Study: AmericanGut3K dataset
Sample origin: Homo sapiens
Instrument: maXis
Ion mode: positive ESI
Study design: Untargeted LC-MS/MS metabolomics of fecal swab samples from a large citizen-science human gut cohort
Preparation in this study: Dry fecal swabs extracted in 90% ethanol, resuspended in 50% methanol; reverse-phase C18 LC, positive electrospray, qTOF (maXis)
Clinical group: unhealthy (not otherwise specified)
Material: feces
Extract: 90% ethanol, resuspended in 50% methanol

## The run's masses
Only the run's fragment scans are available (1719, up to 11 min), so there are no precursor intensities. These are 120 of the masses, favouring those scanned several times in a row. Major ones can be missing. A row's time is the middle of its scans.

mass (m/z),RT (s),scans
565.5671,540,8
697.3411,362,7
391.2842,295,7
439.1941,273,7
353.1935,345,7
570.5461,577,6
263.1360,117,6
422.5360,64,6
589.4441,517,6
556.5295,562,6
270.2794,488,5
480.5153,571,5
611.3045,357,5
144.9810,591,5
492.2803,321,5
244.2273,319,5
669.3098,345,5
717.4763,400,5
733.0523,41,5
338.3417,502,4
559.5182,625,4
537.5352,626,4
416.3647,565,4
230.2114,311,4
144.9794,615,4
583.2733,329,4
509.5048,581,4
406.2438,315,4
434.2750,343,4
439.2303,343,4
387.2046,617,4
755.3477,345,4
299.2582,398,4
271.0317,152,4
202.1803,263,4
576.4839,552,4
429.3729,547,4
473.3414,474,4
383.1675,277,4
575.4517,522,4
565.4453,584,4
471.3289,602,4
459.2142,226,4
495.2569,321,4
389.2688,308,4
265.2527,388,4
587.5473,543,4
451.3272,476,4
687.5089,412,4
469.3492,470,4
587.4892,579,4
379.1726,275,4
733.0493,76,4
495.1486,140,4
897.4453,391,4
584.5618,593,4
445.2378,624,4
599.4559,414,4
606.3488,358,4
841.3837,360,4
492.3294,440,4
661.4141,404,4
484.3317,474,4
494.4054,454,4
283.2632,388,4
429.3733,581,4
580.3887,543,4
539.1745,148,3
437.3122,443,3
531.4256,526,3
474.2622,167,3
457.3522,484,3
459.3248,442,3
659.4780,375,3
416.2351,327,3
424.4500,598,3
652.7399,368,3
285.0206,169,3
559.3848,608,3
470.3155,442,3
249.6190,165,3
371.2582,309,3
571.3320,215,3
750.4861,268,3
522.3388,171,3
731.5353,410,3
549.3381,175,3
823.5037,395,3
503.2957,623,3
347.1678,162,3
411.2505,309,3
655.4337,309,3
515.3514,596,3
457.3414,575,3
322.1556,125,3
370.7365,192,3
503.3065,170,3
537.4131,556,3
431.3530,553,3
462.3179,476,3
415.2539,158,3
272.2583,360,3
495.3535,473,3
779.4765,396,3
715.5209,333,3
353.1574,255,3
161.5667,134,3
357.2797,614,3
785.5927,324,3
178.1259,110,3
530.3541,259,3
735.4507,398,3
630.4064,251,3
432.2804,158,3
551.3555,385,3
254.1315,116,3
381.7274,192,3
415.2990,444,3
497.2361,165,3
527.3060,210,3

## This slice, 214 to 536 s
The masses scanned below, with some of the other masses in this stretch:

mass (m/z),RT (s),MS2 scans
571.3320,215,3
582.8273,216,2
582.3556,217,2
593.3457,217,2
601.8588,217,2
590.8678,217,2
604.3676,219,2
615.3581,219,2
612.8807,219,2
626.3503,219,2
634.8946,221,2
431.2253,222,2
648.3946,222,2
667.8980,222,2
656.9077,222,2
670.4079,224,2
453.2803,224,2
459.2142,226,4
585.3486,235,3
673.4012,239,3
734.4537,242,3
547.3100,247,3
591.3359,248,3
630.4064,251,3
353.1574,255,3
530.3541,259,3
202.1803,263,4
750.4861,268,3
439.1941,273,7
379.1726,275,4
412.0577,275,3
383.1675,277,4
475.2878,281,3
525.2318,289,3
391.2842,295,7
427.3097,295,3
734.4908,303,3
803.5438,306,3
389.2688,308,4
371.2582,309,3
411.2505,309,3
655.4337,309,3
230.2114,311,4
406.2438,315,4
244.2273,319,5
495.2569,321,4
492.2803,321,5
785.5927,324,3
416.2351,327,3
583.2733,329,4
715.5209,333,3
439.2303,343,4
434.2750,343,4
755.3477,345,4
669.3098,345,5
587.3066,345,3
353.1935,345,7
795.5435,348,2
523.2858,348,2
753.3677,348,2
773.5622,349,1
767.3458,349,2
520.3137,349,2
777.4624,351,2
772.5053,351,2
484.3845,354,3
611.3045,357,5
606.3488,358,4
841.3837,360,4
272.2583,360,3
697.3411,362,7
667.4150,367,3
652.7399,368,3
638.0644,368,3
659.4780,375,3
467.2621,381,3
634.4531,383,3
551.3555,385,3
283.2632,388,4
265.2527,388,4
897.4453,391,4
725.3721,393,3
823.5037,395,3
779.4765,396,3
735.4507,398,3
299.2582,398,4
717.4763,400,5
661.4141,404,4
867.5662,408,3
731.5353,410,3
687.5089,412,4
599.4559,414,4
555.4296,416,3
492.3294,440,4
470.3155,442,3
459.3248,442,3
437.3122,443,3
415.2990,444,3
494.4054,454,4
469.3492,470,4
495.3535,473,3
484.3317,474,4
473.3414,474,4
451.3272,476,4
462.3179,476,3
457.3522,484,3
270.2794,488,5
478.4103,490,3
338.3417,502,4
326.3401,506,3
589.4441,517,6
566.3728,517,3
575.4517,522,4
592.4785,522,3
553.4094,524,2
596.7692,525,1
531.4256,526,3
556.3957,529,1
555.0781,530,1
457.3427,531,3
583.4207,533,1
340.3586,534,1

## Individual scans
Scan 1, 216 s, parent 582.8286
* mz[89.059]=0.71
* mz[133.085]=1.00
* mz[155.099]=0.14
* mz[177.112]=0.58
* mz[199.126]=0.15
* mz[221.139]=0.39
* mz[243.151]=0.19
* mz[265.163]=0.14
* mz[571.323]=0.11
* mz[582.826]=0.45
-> Fragments with one fitting formula: 89.059 C4H9O2+. Formula: undetermined. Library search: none.

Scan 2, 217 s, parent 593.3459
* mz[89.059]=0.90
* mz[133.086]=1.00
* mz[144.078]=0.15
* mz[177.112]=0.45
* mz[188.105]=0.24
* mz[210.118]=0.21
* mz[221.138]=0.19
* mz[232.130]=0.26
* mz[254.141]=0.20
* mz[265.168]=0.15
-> Fragments with one fitting formula: 133.086 C6H13O3+, 89.059 C4H9O2+. Formula: undetermined. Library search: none.

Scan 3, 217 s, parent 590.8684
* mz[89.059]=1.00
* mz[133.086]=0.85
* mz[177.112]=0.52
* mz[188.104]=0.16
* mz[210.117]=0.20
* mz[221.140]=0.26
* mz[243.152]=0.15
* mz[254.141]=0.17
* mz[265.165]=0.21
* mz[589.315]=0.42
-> Fragments with one fitting formula: 133.086 C6H13O3+, 89.059 C4H9O2+. Formula: undetermined. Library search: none.

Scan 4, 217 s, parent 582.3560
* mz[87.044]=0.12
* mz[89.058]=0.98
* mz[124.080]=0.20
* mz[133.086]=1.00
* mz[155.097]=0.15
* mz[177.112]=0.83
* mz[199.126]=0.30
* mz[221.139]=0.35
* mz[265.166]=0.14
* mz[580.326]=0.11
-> Fragments with one fitting formula: 89.058 C4H9O2+, 87.044 C4H7O2+. Formula: undetermined. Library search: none.

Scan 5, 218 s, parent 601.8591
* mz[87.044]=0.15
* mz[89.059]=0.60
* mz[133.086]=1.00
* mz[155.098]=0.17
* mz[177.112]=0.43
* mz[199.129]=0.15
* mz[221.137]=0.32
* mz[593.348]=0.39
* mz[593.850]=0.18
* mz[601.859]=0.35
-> Fragments with one fitting formula: 89.059 C4H9O2+, 87.044 C4H7O2+. Formula: undetermined. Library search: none.

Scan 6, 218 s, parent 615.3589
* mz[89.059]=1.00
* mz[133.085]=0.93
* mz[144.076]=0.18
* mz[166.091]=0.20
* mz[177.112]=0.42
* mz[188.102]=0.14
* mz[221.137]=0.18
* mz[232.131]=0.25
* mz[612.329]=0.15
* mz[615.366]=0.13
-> Tentative composition C28H55O14+. This ion alone may not settle the call.

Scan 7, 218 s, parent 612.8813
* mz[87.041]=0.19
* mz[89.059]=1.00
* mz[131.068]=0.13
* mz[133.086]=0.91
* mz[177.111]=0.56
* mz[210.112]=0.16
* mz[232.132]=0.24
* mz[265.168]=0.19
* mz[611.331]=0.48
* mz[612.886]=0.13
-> Fragments with one fitting formula: 89.059 C4H9O2+. Formula: undetermined. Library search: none.

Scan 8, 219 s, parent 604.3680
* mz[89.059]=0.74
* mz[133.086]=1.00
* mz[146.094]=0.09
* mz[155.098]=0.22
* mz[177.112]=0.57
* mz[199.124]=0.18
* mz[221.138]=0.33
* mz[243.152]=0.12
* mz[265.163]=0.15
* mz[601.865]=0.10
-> Tentative composition C30H54NO11+. A better scan would help confirm this.
Annotated peaks: 89.059 = C4H9O2+; 133.086 = C6H13O3+; 177.112 = C8H17O4+; 221.138 = C10H21O5+; 265.163 = C12H25O6+

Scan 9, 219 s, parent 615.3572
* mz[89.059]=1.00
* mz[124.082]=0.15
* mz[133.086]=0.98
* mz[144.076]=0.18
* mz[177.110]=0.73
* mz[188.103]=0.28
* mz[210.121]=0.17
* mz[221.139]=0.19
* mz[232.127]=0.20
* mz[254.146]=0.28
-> The ion is C28H55O14+. This ion alone may not settle the call.
Annotated peaks: 89.059 = C4H9O2+; 133.086 = C6H13O3+; 221.139 = C10H21O5+

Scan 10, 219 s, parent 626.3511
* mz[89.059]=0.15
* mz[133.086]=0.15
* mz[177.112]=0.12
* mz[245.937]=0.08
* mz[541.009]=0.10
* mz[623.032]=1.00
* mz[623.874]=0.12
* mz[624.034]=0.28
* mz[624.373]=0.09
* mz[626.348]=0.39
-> Tentative composition C30H53NNaO11+. This ion alone may not settle the call. Much of the strong signal is not assigned to this ion.

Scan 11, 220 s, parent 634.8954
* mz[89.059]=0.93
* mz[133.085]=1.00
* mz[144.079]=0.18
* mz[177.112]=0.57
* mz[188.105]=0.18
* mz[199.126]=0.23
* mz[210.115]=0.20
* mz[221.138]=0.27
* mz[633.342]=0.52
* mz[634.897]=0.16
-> Fragments with one fitting formula: 89.059 C4H9O2+. Formula: undetermined. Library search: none.

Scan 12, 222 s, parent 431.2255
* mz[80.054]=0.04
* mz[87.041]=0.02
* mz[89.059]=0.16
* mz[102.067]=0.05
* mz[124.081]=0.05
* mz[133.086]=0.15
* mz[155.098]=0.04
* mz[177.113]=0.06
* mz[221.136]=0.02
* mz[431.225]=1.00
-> C19H36NaO9+; most likely C19H36O9 as [M+Na]+. No structure assigned. This ion alone may not settle the call.
Annotated peaks: 89.059 = C4H9O2+; 133.086 = C6H13O3+; 431.225 = C19H36NaO9+ (precursor)

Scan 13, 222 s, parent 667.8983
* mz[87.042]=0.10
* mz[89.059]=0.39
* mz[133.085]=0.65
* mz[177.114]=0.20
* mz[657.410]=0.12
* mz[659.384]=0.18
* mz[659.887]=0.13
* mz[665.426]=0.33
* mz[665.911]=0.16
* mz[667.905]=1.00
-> Fragments with one fitting formula: 89.059 C4H9O2+. Formula: undetermined. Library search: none.

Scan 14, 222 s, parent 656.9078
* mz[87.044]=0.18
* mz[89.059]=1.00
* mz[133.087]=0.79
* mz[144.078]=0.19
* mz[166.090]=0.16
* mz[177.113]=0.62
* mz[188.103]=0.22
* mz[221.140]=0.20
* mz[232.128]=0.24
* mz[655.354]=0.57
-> Fragments with one fitting formula: 133.087 C6H13O3+, 89.059 C4H9O2+, 87.044 C4H7O2+. Formula: undetermined. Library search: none.

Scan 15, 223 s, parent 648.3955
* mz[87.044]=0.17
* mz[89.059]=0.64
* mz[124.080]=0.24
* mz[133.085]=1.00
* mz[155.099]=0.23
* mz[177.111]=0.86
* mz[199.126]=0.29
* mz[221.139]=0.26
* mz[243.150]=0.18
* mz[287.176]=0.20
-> Tentative composition C32H58NO12+. A better scan would help confirm this.
Annotated peaks: 87.044 = C4H7O2+; 89.059 = C4H9O2+; 133.085 = C6H13O3+; 177.111 = C8H17O4+; 221.139 = C13H19NO2+•

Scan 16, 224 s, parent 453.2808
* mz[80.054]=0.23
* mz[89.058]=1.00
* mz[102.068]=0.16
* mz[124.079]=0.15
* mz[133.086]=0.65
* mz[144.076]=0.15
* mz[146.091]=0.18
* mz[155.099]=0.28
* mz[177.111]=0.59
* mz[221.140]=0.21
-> Fragments with one fitting formula: 144.076 C5H10N3O2+, 133.086 C6H13O3+. Formula: undetermined. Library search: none.

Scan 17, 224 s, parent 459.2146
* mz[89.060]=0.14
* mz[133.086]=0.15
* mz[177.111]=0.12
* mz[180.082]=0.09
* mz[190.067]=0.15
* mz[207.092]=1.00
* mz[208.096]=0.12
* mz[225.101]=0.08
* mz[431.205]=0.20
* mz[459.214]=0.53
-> C25H27N6O3+; most likely C25H26N6O3 as [M+H]+. No structure assigned. Class: Benzene and substituted derivatives.
Annotated peaks: 207.092 = C14H11N2+; 459.214 = C25H27N6O3+ (precursor)

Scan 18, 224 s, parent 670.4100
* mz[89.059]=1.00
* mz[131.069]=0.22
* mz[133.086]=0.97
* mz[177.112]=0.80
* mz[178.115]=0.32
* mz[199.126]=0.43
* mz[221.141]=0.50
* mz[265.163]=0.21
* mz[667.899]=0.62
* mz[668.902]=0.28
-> Fragments with one fitting formula: 89.059 C4H9O2+. Formula: undetermined. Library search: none.

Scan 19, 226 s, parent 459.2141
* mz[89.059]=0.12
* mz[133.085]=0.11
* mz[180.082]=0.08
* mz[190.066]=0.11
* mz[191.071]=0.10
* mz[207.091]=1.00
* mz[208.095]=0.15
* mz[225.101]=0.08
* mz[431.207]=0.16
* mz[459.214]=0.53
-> C25H27N6O3+; most likely C25H26N6O3 as [M+H]+. No structure assigned. Class: Benzene and substituted derivatives.
Annotated peaks: 190.066 = C14H8N+; 191.071 = C11H11O3+; 207.091 = C14H11N2+; 225.101 = C14H13N2O+; 459.214 = C25H27N6O3+ (precursor)

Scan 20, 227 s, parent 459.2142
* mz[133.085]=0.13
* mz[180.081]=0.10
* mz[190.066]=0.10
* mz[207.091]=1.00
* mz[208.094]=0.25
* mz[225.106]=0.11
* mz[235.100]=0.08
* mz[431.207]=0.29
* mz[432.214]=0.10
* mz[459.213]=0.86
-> C25H27N6O3+; most likely C25H26N6O3 as [M+H]+. No structure assigned. Class: Benzene and substituted derivatives.
Annotated peaks: 180.081 = C13H10N+; 190.066 = C14H8N+; 207.091 = C14H11N2+; 459.213 = C25H27N6O3+ (precursor)

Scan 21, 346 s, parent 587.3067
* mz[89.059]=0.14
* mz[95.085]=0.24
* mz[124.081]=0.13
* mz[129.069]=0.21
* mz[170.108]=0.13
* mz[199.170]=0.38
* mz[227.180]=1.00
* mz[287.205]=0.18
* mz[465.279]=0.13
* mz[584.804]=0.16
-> Tentative composition C29H47O12+. A better scan would help confirm this.
Annotated peaks: 89.059 = C4H9O2+; 95.085 = C7H11+; 129.069 = C10H9+; 170.108 = C13H14+•; 199.170 = C12H23O2+; 227.180 = C17H23+

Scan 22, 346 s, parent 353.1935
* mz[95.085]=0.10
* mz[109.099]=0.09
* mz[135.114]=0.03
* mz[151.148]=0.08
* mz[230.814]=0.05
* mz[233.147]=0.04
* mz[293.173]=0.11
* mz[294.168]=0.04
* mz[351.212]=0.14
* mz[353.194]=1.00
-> Tentative composition C17H30NaO6+.

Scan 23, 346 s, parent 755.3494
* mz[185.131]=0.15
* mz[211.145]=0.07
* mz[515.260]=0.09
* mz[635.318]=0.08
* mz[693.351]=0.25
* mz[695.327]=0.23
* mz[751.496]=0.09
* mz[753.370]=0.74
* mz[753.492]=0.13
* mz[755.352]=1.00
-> Mass differences fit C2H4O2 to 695.327. Formula: undetermined. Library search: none.

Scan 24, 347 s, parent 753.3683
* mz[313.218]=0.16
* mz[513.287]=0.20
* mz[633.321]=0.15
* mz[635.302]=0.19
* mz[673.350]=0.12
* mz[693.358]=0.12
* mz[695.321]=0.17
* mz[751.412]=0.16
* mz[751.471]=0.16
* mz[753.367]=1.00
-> Tentative composition C36H58NaO15+. A better scan would help confirm this.

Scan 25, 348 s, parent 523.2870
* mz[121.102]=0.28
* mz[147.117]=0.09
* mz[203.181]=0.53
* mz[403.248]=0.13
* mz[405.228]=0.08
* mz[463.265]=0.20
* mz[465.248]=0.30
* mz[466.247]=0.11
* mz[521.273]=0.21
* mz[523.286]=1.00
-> Tentative composition C26H44NaO9+. A better scan would help confirm this.

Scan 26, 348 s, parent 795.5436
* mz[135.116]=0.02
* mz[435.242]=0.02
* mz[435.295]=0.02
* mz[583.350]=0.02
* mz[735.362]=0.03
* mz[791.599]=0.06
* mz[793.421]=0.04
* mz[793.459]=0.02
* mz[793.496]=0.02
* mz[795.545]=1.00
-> Tentative composition C39H80NaO14+. This ion alone may not settle the call.

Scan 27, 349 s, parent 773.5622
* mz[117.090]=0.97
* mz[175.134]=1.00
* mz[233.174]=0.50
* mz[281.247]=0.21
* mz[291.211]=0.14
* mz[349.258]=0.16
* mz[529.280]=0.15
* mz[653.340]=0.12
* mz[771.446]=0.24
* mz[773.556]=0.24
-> Tentatively CC(O)COC(C)COC(C)COC(C)COC(C)COC(C)COC(C)COC(C)COC(C)COC(C)COC(C)COC(C)COC(C)CO (C39H80O14, [M+H]+). A better scan would help confirm this.
Annotated peaks: 117.090 = C6H13O2+; 175.134 = C9H19O3+; 233.174 = C12H25O4+; 281.247 = C18H33O2+; 291.211 = C22H27+; 349.258 = C18H37O6+; 773.556 = C39H81O14+ (precursor)
Possible structures for C39H80O14 [M+H]+ (probability): CC(O)COC(C)COC(C)COC(C)COC(C)COC(C)COC(C)COC(C)COC(C)COC(C)COC(C)COC(C)COC(C)CO (66%); other (34%)

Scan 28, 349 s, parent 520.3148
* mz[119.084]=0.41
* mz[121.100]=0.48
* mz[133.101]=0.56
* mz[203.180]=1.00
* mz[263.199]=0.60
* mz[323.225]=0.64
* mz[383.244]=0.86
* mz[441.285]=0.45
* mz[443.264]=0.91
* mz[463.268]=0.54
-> Tentative composition C25H46NO10+. A better scan would help confirm this.
Annotated peaks: 121.100 = C9H13+; 133.101 = C10H13+; 203.180 = C15H23+; 263.199 = C17H27O2+; 323.225 = C22H29NO+•; 441.285 = C24H41O7+ loss of CH5NO3; 443.264 = C23H39O8+ loss of C2H7NO2

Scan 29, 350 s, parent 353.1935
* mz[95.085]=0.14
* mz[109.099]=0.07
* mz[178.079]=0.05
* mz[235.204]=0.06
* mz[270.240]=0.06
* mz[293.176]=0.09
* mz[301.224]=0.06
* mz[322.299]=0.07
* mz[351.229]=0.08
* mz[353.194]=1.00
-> Tentative composition C17H30NaO6+.

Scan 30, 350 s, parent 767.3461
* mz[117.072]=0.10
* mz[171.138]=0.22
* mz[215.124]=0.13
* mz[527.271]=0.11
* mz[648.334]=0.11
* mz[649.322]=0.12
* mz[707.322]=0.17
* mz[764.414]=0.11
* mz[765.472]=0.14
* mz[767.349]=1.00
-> Tentative composition C36H56NaO16+. A better scan would help confirm this.
Annotated peaks: 171.138 = C10H19O2+; 215.124 = C9H20NaO4+; 527.271 = C23H43O13+; 707.322 = C34H52NaO14+ loss of C2H4O2; 767.349 = C36H56NaO16+ (precursor)

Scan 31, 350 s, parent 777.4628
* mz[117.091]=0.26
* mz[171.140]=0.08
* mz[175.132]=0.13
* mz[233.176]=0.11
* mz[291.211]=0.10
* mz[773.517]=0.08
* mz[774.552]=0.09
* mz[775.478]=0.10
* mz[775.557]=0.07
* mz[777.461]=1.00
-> Tentative composition C39H69O15+.
Annotated peaks: 117.091 = C6H13O2+; 175.132 = C9H19O3+; 233.176 = C12H25O4+; 291.211 = C22H27+; 777.461 = C39H69O15+ (precursor)
Possible structures for C39H68O15 [M+H]+ (probability): CCCCC(CC)C(=O)OCCOCCOCCOCCOCCOCCOCCOCCOCCOCCOCCOCCOc1ccc(C=O)cc1 (5%); CCCCCCCC(=O)OCCOCCOCCOCCOCCOCCOCCOCCOCCOCCOCCOCCOC(=O)c1ccccc1 (4%); CCCCCCCC(=O)OCCOCCOCCOCCOCCOCCOCCOCCOCCOCCOCCOCCOc1ccc(C=O)cc1 (3%); other (88%)

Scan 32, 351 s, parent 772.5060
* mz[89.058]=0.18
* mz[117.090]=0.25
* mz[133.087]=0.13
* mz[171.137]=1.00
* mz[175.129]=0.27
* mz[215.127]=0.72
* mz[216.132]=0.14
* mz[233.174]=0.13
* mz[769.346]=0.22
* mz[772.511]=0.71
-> Fragments with one fitting formula: 133.087 C6H13O3+. Formula: undetermined. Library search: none.

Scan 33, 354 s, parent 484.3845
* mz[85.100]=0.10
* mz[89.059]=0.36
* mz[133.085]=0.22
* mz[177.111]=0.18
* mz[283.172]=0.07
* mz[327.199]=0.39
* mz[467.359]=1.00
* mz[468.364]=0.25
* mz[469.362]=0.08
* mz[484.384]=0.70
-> Tentative composition C24H54NO8+. A better scan would help confirm this.
Annotated peaks: 89.059 = C4H9O2+; 133.085 = C6H13O3+; 177.111 = C8H17O4+; 327.199 = C14H31O8+ loss of C10H23N; 467.359 = C24H51O8+ loss of NH3; 484.384 = C24H54NO8+ (precursor)
Possible structures for C24H50O8 [M+NH4]+ (probability): CCCCCCCCCCOCCOCCOCCOCCOCCOCCOCCO (24%); other (76%)

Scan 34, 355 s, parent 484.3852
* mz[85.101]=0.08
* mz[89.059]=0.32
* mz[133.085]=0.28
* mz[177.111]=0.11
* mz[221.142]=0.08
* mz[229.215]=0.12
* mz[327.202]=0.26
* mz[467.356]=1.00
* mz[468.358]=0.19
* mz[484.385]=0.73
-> Tentatively CCCCCCCCCCOCCOCCOCCOCCOCCOCCOCCO or a related isomer (C24H50O8, [M+NH4]+). Class: Organooxygen compounds.
Annotated peaks: 85.101 = C6H13+; 89.059 = C4H9O2+; 133.085 = C6H13O3+; 177.111 = C8H17O4+; 229.215 = C14H29O2+; 327.202 = C14H31O8+ loss of C10H23N; 467.356 = C24H51O8+ loss of NH3; 484.385 = C24H54NO8+ (precursor)

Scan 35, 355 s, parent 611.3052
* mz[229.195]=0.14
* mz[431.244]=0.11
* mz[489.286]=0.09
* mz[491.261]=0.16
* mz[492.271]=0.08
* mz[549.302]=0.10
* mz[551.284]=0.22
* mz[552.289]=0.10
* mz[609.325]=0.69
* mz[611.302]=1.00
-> Tentative composition C29H48NaO12+. A better scan would help confirm this.
Annotated peaks: 229.195 = C17H25+; 489.286 = C28H41O7+; 549.302 = C28H46NaO9+ loss of CH2O3; 611.302 = C29H48NaO12+ (precursor)

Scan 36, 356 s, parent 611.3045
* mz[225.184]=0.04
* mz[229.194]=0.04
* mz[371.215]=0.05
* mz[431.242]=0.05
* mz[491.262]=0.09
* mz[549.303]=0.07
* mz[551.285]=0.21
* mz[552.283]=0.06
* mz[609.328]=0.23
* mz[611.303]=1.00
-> Tentative composition C29H48NaO12+. A better scan would help confirm this.
Annotated peaks: 225.184 = C14H25O2+; 229.194 = C17H25+; 431.242 = C23H36NaO6+ loss of C6H12O6; 549.303 = C28H46NaO9+ loss of CH2O3; 611.303 = C29H48NaO12+ (precursor)

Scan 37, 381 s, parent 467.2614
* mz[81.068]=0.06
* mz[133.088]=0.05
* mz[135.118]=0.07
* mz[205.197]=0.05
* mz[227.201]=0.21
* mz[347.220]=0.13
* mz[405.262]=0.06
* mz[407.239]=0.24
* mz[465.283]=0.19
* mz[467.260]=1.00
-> C23H40NaO8+; most likely C23H40O8 as [M+Na]+. No structure assigned.
Annotated peaks: 227.201 = C14H27O2+; 405.262 = C22H38NaO5+ loss of CH2O3; 407.239 = C21H36NaO6+ loss of C2H4O2; 467.260 = C23H40NaO8+ (precursor)

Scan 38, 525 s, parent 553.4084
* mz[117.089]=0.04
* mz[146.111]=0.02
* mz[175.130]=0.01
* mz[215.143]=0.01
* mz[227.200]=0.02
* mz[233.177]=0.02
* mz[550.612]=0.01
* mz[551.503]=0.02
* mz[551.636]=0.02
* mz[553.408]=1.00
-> Tentative composition C30H58NaO7+. This ion alone may not settle the call.

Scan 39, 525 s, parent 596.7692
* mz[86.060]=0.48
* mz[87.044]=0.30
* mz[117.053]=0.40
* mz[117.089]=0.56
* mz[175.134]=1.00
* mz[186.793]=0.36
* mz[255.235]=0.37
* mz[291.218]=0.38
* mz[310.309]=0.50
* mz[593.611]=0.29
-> Fragments with one fitting formula: 87.044 C4H7O2+, 86.060 C4H8NO+. Formula: undetermined. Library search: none.

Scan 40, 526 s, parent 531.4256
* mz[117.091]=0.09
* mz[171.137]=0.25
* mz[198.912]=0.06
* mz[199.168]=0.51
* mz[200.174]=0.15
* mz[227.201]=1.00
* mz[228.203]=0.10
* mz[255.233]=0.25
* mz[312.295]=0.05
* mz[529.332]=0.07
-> Tentative composition C30H59O7+.
Annotated peaks: 117.091 = C6H13O2+; 171.137 = C10H19O2+; 199.168 = C12H23O2+; 227.201 = C14H27O2+; 255.233 = C16H31O2+
Possible structures for C30H58O7 [M+H]+ (probability): CCCCCCCCCCCC(=O)OCCOCCOCCOCCOC(=O)CCCCCCCCC (48%); other (52%)

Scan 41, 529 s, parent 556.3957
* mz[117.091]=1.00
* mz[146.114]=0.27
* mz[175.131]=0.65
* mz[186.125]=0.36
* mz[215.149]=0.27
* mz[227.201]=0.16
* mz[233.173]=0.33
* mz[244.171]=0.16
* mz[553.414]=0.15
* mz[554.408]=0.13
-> Tentative composition C34H54NO5+. A better scan would help confirm this.
Annotated peaks: 117.091 = C6H13O2+; 175.131 = C9H19O3+; 227.201 = C14H27O2+; 233.173 = C12H25O4+

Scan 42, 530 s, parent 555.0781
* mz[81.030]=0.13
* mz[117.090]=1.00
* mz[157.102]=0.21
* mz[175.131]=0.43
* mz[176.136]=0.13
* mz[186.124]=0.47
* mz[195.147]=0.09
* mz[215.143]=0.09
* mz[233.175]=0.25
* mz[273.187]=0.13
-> Fragments with one fitting formula: 157.102 C12H13+. Formula: undetermined. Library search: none.

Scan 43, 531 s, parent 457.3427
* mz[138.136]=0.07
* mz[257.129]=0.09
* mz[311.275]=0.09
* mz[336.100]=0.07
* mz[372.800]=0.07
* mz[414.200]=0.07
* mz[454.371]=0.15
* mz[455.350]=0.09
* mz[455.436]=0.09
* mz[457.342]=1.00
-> Tentative composition C28H45N2O3+. A better scan would help confirm this.

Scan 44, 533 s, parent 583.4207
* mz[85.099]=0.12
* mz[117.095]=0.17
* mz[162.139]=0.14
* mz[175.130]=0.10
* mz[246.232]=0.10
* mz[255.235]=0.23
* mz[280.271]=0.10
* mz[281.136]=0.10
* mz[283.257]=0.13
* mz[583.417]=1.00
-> Formula: undetermined. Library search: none.

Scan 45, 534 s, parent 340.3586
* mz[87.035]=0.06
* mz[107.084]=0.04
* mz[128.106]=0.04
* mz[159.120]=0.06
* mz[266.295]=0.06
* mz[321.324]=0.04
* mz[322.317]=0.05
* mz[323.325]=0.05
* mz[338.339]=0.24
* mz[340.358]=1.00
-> Tentative composition C22H46NO+. A better scan would help confirm this.

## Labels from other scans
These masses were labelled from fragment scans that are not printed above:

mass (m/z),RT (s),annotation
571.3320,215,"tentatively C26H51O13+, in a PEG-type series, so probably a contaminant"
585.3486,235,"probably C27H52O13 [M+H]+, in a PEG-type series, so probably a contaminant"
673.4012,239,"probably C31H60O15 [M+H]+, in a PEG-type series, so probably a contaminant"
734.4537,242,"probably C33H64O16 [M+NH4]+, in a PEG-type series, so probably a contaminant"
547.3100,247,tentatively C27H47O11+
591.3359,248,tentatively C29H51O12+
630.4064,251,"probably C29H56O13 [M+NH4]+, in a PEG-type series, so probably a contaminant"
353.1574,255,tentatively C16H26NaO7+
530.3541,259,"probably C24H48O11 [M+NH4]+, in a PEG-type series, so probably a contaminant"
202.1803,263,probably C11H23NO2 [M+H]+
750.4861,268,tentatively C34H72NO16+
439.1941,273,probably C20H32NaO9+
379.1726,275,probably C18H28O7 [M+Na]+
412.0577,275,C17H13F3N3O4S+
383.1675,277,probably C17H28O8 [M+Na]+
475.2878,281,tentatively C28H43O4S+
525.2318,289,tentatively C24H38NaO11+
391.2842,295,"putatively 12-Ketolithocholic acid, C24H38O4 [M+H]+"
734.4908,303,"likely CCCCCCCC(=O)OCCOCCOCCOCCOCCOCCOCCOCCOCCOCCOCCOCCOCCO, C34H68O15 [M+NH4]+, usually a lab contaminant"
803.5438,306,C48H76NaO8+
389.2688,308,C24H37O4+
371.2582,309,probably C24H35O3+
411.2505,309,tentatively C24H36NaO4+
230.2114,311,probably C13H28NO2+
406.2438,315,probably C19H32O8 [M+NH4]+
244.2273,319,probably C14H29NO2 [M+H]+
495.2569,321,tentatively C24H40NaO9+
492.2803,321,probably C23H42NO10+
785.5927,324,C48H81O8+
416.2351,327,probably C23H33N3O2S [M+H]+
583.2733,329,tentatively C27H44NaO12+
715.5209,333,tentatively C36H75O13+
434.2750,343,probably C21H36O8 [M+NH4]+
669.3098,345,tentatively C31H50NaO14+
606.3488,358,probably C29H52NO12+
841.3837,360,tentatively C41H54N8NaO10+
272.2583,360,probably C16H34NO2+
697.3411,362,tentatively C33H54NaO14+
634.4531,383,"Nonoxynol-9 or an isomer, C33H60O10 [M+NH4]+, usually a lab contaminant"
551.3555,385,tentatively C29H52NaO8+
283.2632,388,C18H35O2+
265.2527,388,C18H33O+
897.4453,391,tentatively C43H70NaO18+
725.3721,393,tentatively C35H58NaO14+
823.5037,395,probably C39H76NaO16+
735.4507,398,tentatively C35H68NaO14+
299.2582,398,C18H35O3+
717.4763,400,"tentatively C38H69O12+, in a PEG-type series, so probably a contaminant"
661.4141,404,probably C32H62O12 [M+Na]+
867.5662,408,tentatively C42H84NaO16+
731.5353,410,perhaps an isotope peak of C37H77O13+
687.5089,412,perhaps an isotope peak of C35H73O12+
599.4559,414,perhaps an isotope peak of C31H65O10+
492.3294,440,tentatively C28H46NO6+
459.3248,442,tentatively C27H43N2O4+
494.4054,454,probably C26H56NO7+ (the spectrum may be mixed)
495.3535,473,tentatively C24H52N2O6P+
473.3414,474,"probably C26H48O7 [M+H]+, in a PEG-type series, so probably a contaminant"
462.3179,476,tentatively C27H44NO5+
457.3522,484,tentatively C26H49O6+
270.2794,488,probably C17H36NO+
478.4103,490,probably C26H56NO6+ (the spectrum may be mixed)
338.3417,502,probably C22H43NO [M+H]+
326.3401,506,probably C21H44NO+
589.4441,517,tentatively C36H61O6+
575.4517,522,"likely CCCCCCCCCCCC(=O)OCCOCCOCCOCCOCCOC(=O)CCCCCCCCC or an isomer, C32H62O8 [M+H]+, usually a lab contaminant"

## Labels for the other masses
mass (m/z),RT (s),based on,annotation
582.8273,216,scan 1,unknown
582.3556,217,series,"probably a PEG-type polymer or detergent, in a series 44.026 Da apart in neutral mass"
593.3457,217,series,"probably a PEG-type polymer or detergent, in a series 44.026 Da apart in neutral mass"
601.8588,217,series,"probably a PEG-type polymer or detergent, in a series 44.026 Da apart in neutral mass"
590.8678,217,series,"probably a PEG-type polymer or detergent, in a series 44.026 Da apart in neutral mass"
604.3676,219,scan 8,"tentatively C30H54NO11+, in a PEG-type series, so probably a contaminant"
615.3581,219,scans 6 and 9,"tentatively C28H55O14+, in a PEG-type series, so probably a contaminant"
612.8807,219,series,"probably a PEG-type polymer or detergent, in a series 44.026 Da apart in neutral mass"
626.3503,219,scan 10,tentatively C30H53NNaO11+ (the spectrum may be mixed)
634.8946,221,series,"probably a PEG-type polymer or detergent, in a series 44.026 Da apart in neutral mass"
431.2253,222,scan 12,probably C19H36O9 [M+Na]+
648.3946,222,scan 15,"tentatively C32H58NO12+, in a PEG-type series, so probably a contaminant"
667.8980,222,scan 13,unknown
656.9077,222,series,"probably a PEG-type polymer or detergent, in a series 44.026 Da apart in neutral mass"
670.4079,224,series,"probably a PEG-type polymer or detergent, in a series 44.026 Da apart in neutral mass"
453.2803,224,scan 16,unknown
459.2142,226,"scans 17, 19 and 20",probably C25H26N6O3 [M+H]+
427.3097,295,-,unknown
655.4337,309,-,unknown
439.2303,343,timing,probably [M+Na]+ of the molecule that gives 434.2750 (C21H36O8)
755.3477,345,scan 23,unknown
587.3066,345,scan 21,tentatively C29H47O12+
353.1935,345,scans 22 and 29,tentatively C17H30NaO6+
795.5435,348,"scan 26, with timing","probably [M+Na]+ of the molecule that gives 773.5622 (C39H80O14), usually a lab contaminant"
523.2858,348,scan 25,tentatively C26H44NaO9+
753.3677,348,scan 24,tentatively C36H58NaO15+
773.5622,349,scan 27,"tentatively CC(O)COC(C)COC(C)COC(C)COC(C)COC(C)COC(C)COC(C)COC(C)COC(C)COC(C)COC(C)COC(C)CO, C39H80O14 [M+H]+, usually a lab contaminant"
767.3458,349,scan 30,tentatively C36H56NaO16+
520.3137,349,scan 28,tentatively C25H46NO10+
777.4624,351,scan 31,tentatively C39H69O15+
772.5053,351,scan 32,unknown
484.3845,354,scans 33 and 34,"tentatively CCCCCCCCCCOCCOCCOCCOCCOCCOCCOCCO or an isomer, C24H50O8 [M+NH4]+, usually a lab contaminant"
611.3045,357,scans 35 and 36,tentatively C29H48NaO12+
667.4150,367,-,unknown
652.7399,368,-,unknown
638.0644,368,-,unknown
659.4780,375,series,"probably a PEG-type polymer or detergent, in a series 44.026 Da apart in neutral mass"
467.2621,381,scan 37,probably C23H40O8 [M+Na]+
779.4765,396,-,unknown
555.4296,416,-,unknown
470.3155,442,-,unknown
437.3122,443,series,"probably a PEG-type polymer or detergent, in a series 44.026 Da apart in neutral mass"
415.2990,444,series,"probably a PEG-type polymer or detergent, in a series 44.026 Da apart in neutral mass"
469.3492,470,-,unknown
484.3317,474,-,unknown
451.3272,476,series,"probably a PEG-type polymer or detergent, in a series 44.026 Da apart in neutral mass"
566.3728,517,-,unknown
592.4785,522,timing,"probably [M+NH4]+ of the molecule that gives 575.4517 (C32H62O8), usually a lab contaminant"
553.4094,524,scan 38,tentatively C30H58NaO7+
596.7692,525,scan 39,unknown
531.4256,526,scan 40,tentatively C30H59O7+
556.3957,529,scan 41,tentatively C34H54NO5+
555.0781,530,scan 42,unknown
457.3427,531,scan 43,tentatively C28H45N2O3+
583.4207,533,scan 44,unknown
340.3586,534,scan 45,tentatively C22H46NO+

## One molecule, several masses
- At 343 s, 2 masses probably come from one molecule, C21H36O8: 434.2750 [M+NH4]+ and 439.2303 [M+Na]+.
- At 349 s, 2 masses probably come from one molecule, tentatively CC(O)COC(C)COC(C)COC(C)COC(C)COC(C)COC(C)COC(C)COC(C)COC(C)COC(C)COC(C)COC(C)CO (C39H80O14), usually a lab contaminant: 773.5622 [M+H]+ and 795.5435 [M+Na]+.
- At 522 s, 2 masses probably come from one molecule, likely CCCCCCCCCCCC(=O)OCCOCCOCCOCCOCCOC(=O)CCCCCCCCC or an isomer (C32H62O8), usually a lab contaminant: 575.4517 [M+H]+ and 592.4785 [M+NH4]+.